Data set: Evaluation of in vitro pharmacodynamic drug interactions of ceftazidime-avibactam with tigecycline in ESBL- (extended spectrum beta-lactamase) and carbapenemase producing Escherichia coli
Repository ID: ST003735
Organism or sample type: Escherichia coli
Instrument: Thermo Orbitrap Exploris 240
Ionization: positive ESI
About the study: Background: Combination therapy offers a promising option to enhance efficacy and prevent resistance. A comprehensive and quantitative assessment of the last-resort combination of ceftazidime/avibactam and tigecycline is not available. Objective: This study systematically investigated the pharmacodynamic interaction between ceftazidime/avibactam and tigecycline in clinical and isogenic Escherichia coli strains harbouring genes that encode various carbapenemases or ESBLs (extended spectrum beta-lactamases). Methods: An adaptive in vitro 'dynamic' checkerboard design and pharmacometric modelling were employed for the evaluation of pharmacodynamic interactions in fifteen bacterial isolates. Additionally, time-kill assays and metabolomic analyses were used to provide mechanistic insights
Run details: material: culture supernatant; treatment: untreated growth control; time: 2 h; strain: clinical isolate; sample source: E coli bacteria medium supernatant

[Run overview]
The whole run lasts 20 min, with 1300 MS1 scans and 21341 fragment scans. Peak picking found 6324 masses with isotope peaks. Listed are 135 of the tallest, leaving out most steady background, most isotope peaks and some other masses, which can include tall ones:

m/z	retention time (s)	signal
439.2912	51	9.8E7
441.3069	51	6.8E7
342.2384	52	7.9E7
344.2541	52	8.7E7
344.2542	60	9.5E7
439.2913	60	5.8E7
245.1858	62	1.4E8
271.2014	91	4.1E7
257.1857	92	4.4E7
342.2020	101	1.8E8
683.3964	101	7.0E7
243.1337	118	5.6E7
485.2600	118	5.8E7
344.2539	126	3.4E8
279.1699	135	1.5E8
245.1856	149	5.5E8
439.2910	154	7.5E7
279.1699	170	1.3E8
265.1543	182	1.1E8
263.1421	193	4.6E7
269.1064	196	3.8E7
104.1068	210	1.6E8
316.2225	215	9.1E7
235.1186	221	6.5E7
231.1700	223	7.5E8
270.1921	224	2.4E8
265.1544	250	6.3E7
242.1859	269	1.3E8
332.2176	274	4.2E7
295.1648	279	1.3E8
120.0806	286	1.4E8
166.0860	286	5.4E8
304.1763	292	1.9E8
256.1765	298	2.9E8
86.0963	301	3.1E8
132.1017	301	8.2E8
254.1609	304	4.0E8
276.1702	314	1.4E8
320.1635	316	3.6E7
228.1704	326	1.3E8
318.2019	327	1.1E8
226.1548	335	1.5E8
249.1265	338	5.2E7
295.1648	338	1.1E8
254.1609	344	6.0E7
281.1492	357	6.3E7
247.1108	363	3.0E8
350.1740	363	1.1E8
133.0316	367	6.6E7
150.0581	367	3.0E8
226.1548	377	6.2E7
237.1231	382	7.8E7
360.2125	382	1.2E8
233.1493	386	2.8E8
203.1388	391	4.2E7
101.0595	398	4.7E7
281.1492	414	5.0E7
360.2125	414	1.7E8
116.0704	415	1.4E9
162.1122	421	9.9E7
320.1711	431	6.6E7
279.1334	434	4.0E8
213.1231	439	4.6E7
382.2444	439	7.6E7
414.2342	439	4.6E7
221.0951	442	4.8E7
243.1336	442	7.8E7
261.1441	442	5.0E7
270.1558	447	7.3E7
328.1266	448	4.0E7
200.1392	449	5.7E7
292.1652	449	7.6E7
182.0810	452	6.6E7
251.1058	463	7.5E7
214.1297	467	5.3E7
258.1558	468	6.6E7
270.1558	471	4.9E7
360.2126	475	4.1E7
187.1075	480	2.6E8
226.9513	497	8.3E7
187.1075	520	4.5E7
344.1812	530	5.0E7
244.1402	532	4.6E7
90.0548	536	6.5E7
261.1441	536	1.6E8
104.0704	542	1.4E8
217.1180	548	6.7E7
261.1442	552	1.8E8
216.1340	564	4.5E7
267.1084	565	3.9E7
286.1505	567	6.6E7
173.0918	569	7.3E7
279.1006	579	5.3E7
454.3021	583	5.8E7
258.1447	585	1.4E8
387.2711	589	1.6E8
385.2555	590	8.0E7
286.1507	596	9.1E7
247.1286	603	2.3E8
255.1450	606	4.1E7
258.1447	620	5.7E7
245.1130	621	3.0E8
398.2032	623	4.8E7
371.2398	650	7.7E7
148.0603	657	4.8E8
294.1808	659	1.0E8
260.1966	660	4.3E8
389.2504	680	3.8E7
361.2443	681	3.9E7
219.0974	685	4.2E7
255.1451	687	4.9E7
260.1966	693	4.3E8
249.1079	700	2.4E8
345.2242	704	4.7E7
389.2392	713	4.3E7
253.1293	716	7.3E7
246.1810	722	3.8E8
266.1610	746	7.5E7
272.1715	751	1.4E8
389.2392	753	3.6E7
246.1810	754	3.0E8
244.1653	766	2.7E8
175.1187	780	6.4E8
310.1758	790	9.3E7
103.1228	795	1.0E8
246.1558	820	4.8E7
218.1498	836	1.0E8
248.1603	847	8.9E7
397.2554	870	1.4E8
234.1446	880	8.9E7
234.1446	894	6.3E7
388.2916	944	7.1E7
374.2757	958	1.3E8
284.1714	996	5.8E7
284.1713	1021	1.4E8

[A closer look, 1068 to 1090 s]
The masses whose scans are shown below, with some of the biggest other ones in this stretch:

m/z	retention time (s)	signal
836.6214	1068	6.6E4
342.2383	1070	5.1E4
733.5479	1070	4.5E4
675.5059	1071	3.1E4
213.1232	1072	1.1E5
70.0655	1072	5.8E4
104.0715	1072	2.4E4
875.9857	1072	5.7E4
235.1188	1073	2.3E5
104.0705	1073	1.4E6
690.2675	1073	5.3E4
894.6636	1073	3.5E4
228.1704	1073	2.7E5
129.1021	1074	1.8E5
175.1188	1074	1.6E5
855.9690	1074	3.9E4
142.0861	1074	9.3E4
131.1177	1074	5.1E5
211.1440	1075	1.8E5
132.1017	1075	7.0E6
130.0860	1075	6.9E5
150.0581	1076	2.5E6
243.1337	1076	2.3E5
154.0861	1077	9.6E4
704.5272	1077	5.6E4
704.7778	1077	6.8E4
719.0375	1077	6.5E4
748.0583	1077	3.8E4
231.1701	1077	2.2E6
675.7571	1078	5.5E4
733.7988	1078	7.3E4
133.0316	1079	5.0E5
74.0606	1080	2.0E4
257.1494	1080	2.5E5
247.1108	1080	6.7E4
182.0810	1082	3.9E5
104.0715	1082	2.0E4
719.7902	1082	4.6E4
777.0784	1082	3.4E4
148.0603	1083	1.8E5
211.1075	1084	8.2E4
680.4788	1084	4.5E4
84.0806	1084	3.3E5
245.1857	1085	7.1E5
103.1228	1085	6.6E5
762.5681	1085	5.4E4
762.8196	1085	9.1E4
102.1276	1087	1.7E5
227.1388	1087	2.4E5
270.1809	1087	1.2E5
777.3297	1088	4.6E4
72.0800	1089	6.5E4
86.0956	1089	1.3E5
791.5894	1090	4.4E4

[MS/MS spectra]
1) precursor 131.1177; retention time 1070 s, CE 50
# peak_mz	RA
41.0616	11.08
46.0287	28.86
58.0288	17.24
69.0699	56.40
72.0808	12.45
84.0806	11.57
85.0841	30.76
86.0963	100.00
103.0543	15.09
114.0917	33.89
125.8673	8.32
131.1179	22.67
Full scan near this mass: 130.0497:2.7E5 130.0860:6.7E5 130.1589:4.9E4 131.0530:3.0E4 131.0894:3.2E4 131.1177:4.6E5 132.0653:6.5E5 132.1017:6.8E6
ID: Likely formula C6H14N2O ([M+H]+, ion C6H15N2O+). Likely class: Carboxylic acids and derivatives.
Chance of each structure for C6H14N2O [M+H]+: N-(5-aminopentyl)formamide, NCCCCCNC=O: 0.45 | other: 0.55
Peak formulas, by exact mass: 131.1179: precursor | 114.0917: C6H12NO+ | 86.0963: C5H12N+ | 84.0806: C5H10N+ | 72.0808: C4H10N+ | 69.0699: C5H9+ | 58.0288: C2H4NO+ | 46.0287: CH4NO+

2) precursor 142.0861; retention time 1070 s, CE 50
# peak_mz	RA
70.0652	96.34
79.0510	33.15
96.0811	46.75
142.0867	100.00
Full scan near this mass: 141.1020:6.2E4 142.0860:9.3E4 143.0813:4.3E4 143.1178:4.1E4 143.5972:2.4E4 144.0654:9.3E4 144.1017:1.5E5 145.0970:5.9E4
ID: Ion formula C7H12NO2+; adduct and structure open.
Peak formulas, by exact mass: 142.0867: precursor | 96.0811: C6H10N+ | 70.0652: C4H8N+

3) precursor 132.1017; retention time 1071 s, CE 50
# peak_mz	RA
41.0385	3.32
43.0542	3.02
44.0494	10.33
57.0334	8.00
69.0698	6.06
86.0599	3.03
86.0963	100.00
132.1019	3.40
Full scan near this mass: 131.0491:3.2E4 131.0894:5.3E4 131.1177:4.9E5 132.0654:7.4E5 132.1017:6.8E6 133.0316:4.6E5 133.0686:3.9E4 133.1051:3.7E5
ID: Formula C6H13NO2, ion [M+H]+. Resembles Leucine (CC(C)CC(N)C(=O)O) but not peak for peak; possibly an isomer. Alternative with the same formula: Norleucine (CCCCC(N)C(=O)O). Belongs to Carboxylic acids and derivatives.
Peak formulas, by exact mass: 132.1019: precursor | 86.0963: C5H12N+ | 69.0698: C5H9+ | 44.0494: C2H6N+ | 43.0542: C3H7+ | 41.0385: C3H5+

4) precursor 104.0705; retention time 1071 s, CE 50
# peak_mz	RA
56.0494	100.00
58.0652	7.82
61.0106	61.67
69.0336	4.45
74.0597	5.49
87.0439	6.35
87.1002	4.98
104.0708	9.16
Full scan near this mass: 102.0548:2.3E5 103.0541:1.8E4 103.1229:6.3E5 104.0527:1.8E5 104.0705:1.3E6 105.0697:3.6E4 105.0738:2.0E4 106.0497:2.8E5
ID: Likely formula C4H9NO2 ([M+H]+, ion C4H10NO2+).
Chance of each structure for C4H9NO2 [M+H]+: (3-aminooxetan-3-yl)methanol, NC1(CO)COC1: 0.11 | other: 0.89
Peak formulas, by exact mass: 104.0708: precursor | 87.0439: C4H7O2+ | 74.0597: C3H8NO+ | 69.0336: C4H5O+ | 58.0652: C3H8N+ | 56.0494: C3H6N+

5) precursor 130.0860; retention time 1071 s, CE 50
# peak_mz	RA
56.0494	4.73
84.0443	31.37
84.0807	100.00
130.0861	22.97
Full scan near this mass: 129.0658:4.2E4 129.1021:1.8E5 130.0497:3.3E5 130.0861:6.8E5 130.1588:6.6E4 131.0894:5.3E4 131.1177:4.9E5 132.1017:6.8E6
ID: Likely formula C6H11NO2 ([M+H]+, ion C6H12NO2+). Likely class: Carboxylic acids and derivatives.
Chance of each structure for C6H11NO2 [M+H]+: Pipecolic acid, O=C(O)C1CCCCN1: 0.35 | other: 0.65
Peak formulas, by exact mass: 130.0861: precursor | 84.0807: C5H10N+ | 84.0443: C4H6NO+ | 56.0494: C3H6N+

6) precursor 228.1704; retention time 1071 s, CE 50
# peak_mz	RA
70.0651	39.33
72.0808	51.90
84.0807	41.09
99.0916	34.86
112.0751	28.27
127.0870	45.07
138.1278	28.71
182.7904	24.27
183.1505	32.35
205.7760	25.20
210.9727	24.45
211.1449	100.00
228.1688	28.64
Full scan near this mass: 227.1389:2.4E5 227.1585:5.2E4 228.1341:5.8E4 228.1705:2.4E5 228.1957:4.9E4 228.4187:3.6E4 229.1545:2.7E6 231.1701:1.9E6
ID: Ion formula C11H22N3O2+; adduct and structure open.
Peak formulas, by exact mass: 228.1688: precursor | 211.1449: C11H19N2O2+ | 138.1278: C9H16N+ | 127.0870: C6H11N2O+ | 112.0751: C6H10NO+ | 99.0916: C5H11N2+ | 84.0807: C5H10N+ | 72.0808: C4H10N+ | 70.0651: C4H8N+

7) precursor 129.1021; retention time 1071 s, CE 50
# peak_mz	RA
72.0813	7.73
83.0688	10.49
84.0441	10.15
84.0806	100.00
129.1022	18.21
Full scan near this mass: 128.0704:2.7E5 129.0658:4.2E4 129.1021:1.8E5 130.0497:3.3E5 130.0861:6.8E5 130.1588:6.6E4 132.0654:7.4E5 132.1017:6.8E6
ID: Likely formula C6H12N2O ([M+H]+, ion C6H13N2O+).
Chance of each structure for C6H12N2O [M+H]+: NC1CCCCNC1=O: 0.26 | Piperidine-2-carboxamide, NC(=O)C1CCCCN1: 0.06 | 5-(dimethylamino)pyrrolidin-2-one, CN(C)C1CCC(=O)N1: 0.05 | other: 0.63
Peak formulas, by exact mass: 129.1022: precursor | 84.0806: C5H10N+ | 84.0441: C4H6NO+ | 72.0813: C4H10N+

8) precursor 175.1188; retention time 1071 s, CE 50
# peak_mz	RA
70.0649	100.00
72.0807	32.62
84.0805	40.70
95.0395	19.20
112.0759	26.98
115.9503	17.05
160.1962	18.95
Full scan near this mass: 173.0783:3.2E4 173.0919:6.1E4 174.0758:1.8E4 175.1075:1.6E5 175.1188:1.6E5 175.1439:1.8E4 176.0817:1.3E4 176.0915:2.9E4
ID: Likely Arginine, NC(N)=NCCCC(N)C(=O)O (C6H14N4O2, [M+H]+). Likely class: Carboxylic acids and derivatives. The spectrum may be mixed.
Chance of each structure for C6H14N4O2 [M+H]+: Arginine, NC(N)=NCCCC(N)C(=O)O: 0.72 | other: 0.28
Peak formulas, by exact mass: 84.0805: C5H10N+ | 72.0807: C4H10N+ | 70.0649: C4H8N+

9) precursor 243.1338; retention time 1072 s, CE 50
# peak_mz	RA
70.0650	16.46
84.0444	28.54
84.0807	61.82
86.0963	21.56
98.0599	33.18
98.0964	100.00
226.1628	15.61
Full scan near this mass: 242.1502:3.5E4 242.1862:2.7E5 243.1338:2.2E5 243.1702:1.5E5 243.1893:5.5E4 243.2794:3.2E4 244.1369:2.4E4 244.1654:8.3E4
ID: Ion formula C11H19N2O4+; adduct and structure open.
Peak formulas, by exact mass: 98.0964: C6H12N+ | 98.0599: C5H8NO+ | 86.0963: C5H12N+ | 84.0807: C5H10N+ | 84.0444: C4H6NO+ | 70.0650: C4H8N+

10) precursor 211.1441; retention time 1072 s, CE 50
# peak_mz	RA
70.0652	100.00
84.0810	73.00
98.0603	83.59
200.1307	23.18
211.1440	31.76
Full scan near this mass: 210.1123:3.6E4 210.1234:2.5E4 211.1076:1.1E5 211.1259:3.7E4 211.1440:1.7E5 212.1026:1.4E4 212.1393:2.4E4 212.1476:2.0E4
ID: Likely formula C11H18N2O2 ([M+H]+, ion C11H19N2O2+).
Chance of each structure for C11H18N2O2 [M+H]+: Cyclo(proline-leucine), CC(C)CC1NC(=O)C2CCCN2C1=O: 0.37 | other: 0.63
Peak formulas, by exact mass: 211.1440: precursor | 98.0603: C5H8NO+ | 84.0810: C5H10N+ | 70.0652: C4H8N+

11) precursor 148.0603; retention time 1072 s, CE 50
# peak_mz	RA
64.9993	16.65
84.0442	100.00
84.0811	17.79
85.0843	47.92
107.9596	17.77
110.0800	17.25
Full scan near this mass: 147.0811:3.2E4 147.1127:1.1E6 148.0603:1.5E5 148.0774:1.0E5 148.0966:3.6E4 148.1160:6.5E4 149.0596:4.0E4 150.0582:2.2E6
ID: Likely glutamic acid, NC(CCC(=O)O)C(=O)O (C5H9NO4, [M+H]+). The spectrum may be mixed.

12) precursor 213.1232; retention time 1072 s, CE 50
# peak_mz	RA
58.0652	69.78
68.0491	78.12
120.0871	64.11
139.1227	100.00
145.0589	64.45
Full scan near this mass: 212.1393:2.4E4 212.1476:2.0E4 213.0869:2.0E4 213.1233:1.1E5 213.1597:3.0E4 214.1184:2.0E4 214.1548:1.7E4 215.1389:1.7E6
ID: Tentative composition C10H17N2O3+.
Chance of each structure for C10H16N2O3 [M+H]+: CC(C)(C)OC(=O)N1C=CCC1C(N)=O: 0.15 | other: 0.85
Peak formulas, by exact mass: 139.1227: C8H15N2+ | 68.0491: C4H6N+ | 58.0652: C3H8N+

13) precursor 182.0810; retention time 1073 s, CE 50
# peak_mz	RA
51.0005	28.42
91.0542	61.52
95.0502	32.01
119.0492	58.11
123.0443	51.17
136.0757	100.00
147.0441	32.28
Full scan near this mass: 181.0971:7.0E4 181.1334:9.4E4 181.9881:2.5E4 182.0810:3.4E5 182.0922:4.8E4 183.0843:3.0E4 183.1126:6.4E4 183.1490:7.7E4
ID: Level 2: Tyrosine | C9H11NO3 | [M+H]+ | NC(Cc1ccc(O)cc1)C(=O)O.
Peak formulas, by exact mass: 147.0441: C9H7O2+ | 136.0757: C8H10NO+ tyrosine immonium | 123.0443: C7H7O2+ | 119.0492: C8H7O+ | 91.0542: C7H7+ benzyl/tropylium

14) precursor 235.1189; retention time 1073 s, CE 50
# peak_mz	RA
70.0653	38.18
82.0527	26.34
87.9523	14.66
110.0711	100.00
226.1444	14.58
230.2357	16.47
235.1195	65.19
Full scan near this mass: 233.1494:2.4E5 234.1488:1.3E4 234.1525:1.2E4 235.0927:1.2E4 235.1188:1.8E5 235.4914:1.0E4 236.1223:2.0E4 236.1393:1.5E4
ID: Likely Cyclo(his-pro), O=C1C(Cc2cnc[nH]2)N=C(O)C2CCCN12 (C11H14N4O2, [M+H]+). Likely class: Carboxylic acids and derivatives.
Chance of each structure for C11H14N4O2 [M+H]+: Cyclo(his-pro), O=C1C(Cc2cnc[nH]2)N=C(O)C2CCCN12: 0.82 | other: 0.18
Peak formulas, by exact mass: 235.1195: precursor | 110.0711: C5H8N3+ histidine immonium | 70.0653: C4H8N+ pyrrolinium (proline/pyrrolidine immonium)

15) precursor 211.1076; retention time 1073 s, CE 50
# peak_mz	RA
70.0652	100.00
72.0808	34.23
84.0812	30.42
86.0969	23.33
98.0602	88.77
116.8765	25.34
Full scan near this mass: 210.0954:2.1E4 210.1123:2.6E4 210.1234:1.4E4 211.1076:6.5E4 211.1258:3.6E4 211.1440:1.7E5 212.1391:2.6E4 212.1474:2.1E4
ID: Ion formula C10H15N2O3+; adduct and structure open.
Chance of each structure for C10H14N2O3 [M+H]+: Cyclic-Pro-hyp, O=C1C2CC(O)CN2C(=O)C2CCCN12: 0.10 | other: 0.90
Peak formulas, by exact mass: 98.0602: C5H8NO+ | 86.0969: C5H12N+ | 84.0812: C5H10N+ | 72.0808: C4H10N+ | 70.0652: C4H8N+

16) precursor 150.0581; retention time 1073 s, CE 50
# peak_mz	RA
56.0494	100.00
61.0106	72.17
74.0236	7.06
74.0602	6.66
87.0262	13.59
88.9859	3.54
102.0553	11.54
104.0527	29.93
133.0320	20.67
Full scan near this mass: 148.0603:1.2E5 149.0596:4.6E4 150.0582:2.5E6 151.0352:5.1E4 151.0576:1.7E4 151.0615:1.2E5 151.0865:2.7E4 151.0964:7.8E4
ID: C5H11NO2S, seen as [M+H]+. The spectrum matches Methionine, C(CC(N)C(=O)O)SC (MSI level 2).
Peak formulas, by exact mass: 133.0320: C5H9O2S+ | 104.0527: C4H10NS+ | 102.0553: C4H8NO2+ | 87.0262: C4H7S+ | 74.0602: C3H8NO+ | 74.0236: C2H4NO2+ | 61.0106: C2H5S+ | 56.0494: C3H6N+

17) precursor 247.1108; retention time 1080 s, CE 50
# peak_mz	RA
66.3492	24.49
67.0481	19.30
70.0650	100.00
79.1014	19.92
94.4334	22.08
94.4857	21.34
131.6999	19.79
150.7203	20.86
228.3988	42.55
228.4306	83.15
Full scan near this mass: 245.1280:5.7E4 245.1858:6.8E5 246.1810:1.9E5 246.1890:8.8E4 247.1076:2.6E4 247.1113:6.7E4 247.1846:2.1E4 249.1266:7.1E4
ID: Tentative composition C10H19N2O3S+. Some main peaks are unassigned, so the spectrum may be mixed.

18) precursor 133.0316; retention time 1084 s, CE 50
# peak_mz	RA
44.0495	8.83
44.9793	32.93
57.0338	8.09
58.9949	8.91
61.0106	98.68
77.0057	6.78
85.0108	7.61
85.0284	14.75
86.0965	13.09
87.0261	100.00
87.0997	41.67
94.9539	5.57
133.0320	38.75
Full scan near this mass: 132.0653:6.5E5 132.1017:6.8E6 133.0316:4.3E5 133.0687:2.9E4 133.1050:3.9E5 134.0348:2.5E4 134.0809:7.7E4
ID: Mass differences fit CH2O2 to 87.0261. Fragments with one fitting formula: 85.0284 C4H5O2+, 57.0338 C3H5O+. No formula scored well. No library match. The spectrum may be mixed.

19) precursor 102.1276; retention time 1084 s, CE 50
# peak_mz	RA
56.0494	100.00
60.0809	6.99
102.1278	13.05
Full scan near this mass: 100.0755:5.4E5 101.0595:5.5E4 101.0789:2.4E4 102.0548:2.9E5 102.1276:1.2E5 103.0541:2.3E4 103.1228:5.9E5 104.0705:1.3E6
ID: Ion formula C6H16N+; adduct and structure open. The spectrum may be mixed.

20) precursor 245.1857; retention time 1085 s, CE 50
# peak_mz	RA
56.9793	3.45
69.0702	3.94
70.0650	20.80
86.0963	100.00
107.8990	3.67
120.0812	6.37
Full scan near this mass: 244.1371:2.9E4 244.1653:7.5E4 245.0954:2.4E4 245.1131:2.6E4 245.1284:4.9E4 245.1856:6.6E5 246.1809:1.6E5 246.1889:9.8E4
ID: [M+H]+ of C12H24N2O3; a weak lead is H-Leu-Ile-OH, CCC(C)C(NC(=O)C(N)CC(C)C)C(=O)O or something close to it. Likely class: Carboxylic acids and derivatives.
Peak formulas, by exact mass: 120.0812: C8H10N+ | 86.0963: C5H12N+ | 70.0650: C4H8N+

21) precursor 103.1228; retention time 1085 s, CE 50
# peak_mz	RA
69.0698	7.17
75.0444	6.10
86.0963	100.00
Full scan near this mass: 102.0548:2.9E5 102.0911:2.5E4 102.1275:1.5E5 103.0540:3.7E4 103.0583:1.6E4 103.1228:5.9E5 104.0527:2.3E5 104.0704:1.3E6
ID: Likely formula C5H14N2 ([M+H]+, ion C5H15N2+).
Chance of each structure for C5H14N2 [M+H]+: Cadaverine, NCCCCCN: 0.37 | Dimethylaminopropylamine, CN(C)CCCN: 0.08 | N'-methyl-N'-propan-2-ylmethanediamine, CC(C)N(C)CN: 0.06 | N-Isopropylethylenediamine, CC(C)NCCN: 0.05 | other: 0.44
Peak formulas, by exact mass: 86.0963: C5H12N+

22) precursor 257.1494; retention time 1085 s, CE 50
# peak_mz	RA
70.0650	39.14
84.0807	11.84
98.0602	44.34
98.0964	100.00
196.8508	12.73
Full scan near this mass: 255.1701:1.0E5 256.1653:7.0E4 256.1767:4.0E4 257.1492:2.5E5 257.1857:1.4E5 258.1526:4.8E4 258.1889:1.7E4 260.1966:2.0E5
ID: Likely formula C12H20N2O4 ([M+H]+, ion C12H21N2O4+). Likely class: Carboxylic acids and derivatives.
Chance of each structure for C12H20N2O4 [M+H]+: CCC(C)C(NC(=O)CN1CCCC1=O)C(=O)O: 0.10 | CC(C)CC(NC(=O)C1CCCN1C=O)C(=O)O (in silico): 0.06 | CCC(C)C(NC(=O)C1CCCN1C=O)C(=O)O (in silico): 0.05 | CC(C)CC(NC(=O)CN1CCCC1=O)C(=O)O: 0.03 | other: 0.76
Peak formulas, by exact mass: 98.0964: C6H12N+ | 98.0602: C5H8NO+ | 84.0807: C5H10N+ | 70.0650: C4H8N+

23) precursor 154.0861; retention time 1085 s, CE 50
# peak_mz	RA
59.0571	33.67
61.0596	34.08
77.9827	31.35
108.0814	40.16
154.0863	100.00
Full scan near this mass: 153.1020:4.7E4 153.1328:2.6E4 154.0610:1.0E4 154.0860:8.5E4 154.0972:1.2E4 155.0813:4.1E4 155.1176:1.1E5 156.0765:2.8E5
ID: Likely formula C8H11NO2 ([M+H]+, ion C8H12NO2+).

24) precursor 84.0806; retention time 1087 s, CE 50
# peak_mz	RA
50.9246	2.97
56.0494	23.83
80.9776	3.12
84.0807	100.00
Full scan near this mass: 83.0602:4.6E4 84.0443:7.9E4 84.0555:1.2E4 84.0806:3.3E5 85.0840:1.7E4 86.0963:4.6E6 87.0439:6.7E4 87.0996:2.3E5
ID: Likely formula C5H9N ([M+H]+, ion C5H10N+).
Peak formulas, by exact mass: 84.0807: precursor | 56.0494: C3H6N+

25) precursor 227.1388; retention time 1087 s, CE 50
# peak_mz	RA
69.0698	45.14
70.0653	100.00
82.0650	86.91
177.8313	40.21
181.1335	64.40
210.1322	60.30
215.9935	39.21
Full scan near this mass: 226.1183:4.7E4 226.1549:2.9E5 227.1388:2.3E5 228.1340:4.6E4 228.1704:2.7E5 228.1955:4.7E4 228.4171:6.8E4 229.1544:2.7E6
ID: Likely formula C11H18N2O3 ([M+H]+, ion C11H19N2O3+). Likely class: Carboxylic acids and derivatives.
Peak formulas, by exact mass: 181.1335: C10H17N2O+ | 82.0650: C5H8N+ | 70.0653: C4H8N+ | 69.0698: C5H9+

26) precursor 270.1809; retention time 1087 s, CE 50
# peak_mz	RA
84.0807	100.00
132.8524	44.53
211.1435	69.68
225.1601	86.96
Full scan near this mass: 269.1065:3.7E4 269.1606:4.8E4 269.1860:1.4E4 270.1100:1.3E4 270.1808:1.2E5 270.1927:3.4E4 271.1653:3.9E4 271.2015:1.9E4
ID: Ion formula C13H24N3O3+; adduct and structure open. Likely class: Carboxylic acids and derivatives. This scan alone may not settle the call.
Peak formulas, by exact mass: 225.1601: C12H21N2O2+ | 211.1435: C11H19N2O2+ | 84.0807: C5H10N+

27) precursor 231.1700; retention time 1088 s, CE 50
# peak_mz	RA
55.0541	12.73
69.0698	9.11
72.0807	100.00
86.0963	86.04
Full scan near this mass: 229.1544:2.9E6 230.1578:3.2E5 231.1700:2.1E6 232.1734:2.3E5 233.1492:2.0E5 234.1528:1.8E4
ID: [M+H]+ of C11H22N2O3; a weak lead is ValylIsoleucine, CCC(C)C(NC(=O)C(N)C(C)C)C(=O)O or something close to it. Likely class: Carboxylic acids and derivatives.
Peak formulas, by exact mass: 86.0963: C5H12N+ | 72.0807: C4H10N+ | 69.0698: C5H9+ | 55.0541: C4H7+

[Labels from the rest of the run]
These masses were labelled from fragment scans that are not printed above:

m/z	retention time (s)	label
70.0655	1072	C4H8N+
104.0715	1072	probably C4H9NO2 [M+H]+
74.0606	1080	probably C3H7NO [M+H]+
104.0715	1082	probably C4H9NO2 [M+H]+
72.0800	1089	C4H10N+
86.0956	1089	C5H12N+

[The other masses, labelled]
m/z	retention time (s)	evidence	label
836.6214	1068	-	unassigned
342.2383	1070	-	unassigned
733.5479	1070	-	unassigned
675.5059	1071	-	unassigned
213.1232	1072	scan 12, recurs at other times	tentatively C10H17N2O3+ (perhaps background, or a peak's tail)
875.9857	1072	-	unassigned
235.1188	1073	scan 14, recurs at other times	likely Cyclo(his-pro), C11H14N4O2 [M+H]+ (perhaps background, or a peak's tail)
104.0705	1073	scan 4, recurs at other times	probably C4H9NO2 [M+H]+ (perhaps background, or a peak's tail)
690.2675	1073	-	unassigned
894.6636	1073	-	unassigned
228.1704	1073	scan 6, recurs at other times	C11H22N3O2+ (perhaps background, or a peak's tail)
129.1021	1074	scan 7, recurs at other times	probably C6H12N2O [M+H]+ (perhaps background, or a peak's tail)
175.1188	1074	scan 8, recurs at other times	likely Arginine, C6H14N4O2 [M+H]+ (the spectrum may be mixed) (perhaps background, or a peak's tail)
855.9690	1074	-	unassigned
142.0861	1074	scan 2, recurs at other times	C7H12NO2+ (perhaps background, or a peak's tail)
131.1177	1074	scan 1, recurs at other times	probably C6H14N2O [M+H]+ (perhaps background, or a peak's tail)
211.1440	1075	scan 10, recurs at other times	probably C11H18N2O2 [M+H]+ (perhaps background, or a peak's tail)
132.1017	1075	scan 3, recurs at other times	tentatively Leucine or an isomer, C6H13NO2 [M+H]+ (perhaps background, or a peak's tail)
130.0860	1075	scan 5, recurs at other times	probably C6H11NO2 [M+H]+ (perhaps background, or a peak's tail)
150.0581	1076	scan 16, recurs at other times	putatively Methionine, C5H11NO2S [M+H]+ (perhaps background, or a peak's tail)
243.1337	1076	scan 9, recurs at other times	C11H19N2O4+ (perhaps background, or a peak's tail)
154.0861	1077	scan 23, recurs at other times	probably C8H11NO2 [M+H]+ (perhaps background, or a peak's tail)
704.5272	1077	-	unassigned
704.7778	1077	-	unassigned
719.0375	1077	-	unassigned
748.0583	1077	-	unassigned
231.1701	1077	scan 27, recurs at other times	tentatively ValylIsoleucine or an isomer, C11H22N2O3 [M+H]+ (perhaps background, or a peak's tail)
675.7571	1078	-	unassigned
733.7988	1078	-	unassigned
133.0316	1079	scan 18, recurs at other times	unassigned (perhaps background, or a peak's tail)
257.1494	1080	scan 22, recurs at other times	probably C12H20N2O4 [M+H]+ (perhaps background, or a peak's tail)
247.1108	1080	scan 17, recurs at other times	tentatively C10H19N2O3S+ (the spectrum may be mixed) (perhaps background, or a peak's tail)
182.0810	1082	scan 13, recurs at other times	putatively Tyrosine, C9H11NO3 [M+H]+ (perhaps background, or a peak's tail)
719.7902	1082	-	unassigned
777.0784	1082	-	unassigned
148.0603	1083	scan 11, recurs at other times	likely glutamic acid, C5H9NO4 [M+H]+ (the spectrum may be mixed) (perhaps background, or a peak's tail)
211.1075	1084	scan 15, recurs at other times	C10H15N2O3+ (perhaps background, or a peak's tail)
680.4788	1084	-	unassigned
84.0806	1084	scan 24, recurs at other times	probably C5H9N [M+H]+ (perhaps background, or a peak's tail)
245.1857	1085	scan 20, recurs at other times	tentatively H-Leu-Ile-OH or an isomer, C12H24N2O3 [M+H]+ (perhaps background, or a peak's tail)
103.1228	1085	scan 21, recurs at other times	probably C5H14N2 [M+H]+ (perhaps background, or a peak's tail)
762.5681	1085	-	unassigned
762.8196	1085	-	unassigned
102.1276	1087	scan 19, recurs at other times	probably C6H16N+ (the spectrum may be mixed) (perhaps background, or a peak's tail)
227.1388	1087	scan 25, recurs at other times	probably C11H18N2O3 [M+H]+ (perhaps background, or a peak's tail)
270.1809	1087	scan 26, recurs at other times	probably C13H24N3O3+ (perhaps background, or a peak's tail)
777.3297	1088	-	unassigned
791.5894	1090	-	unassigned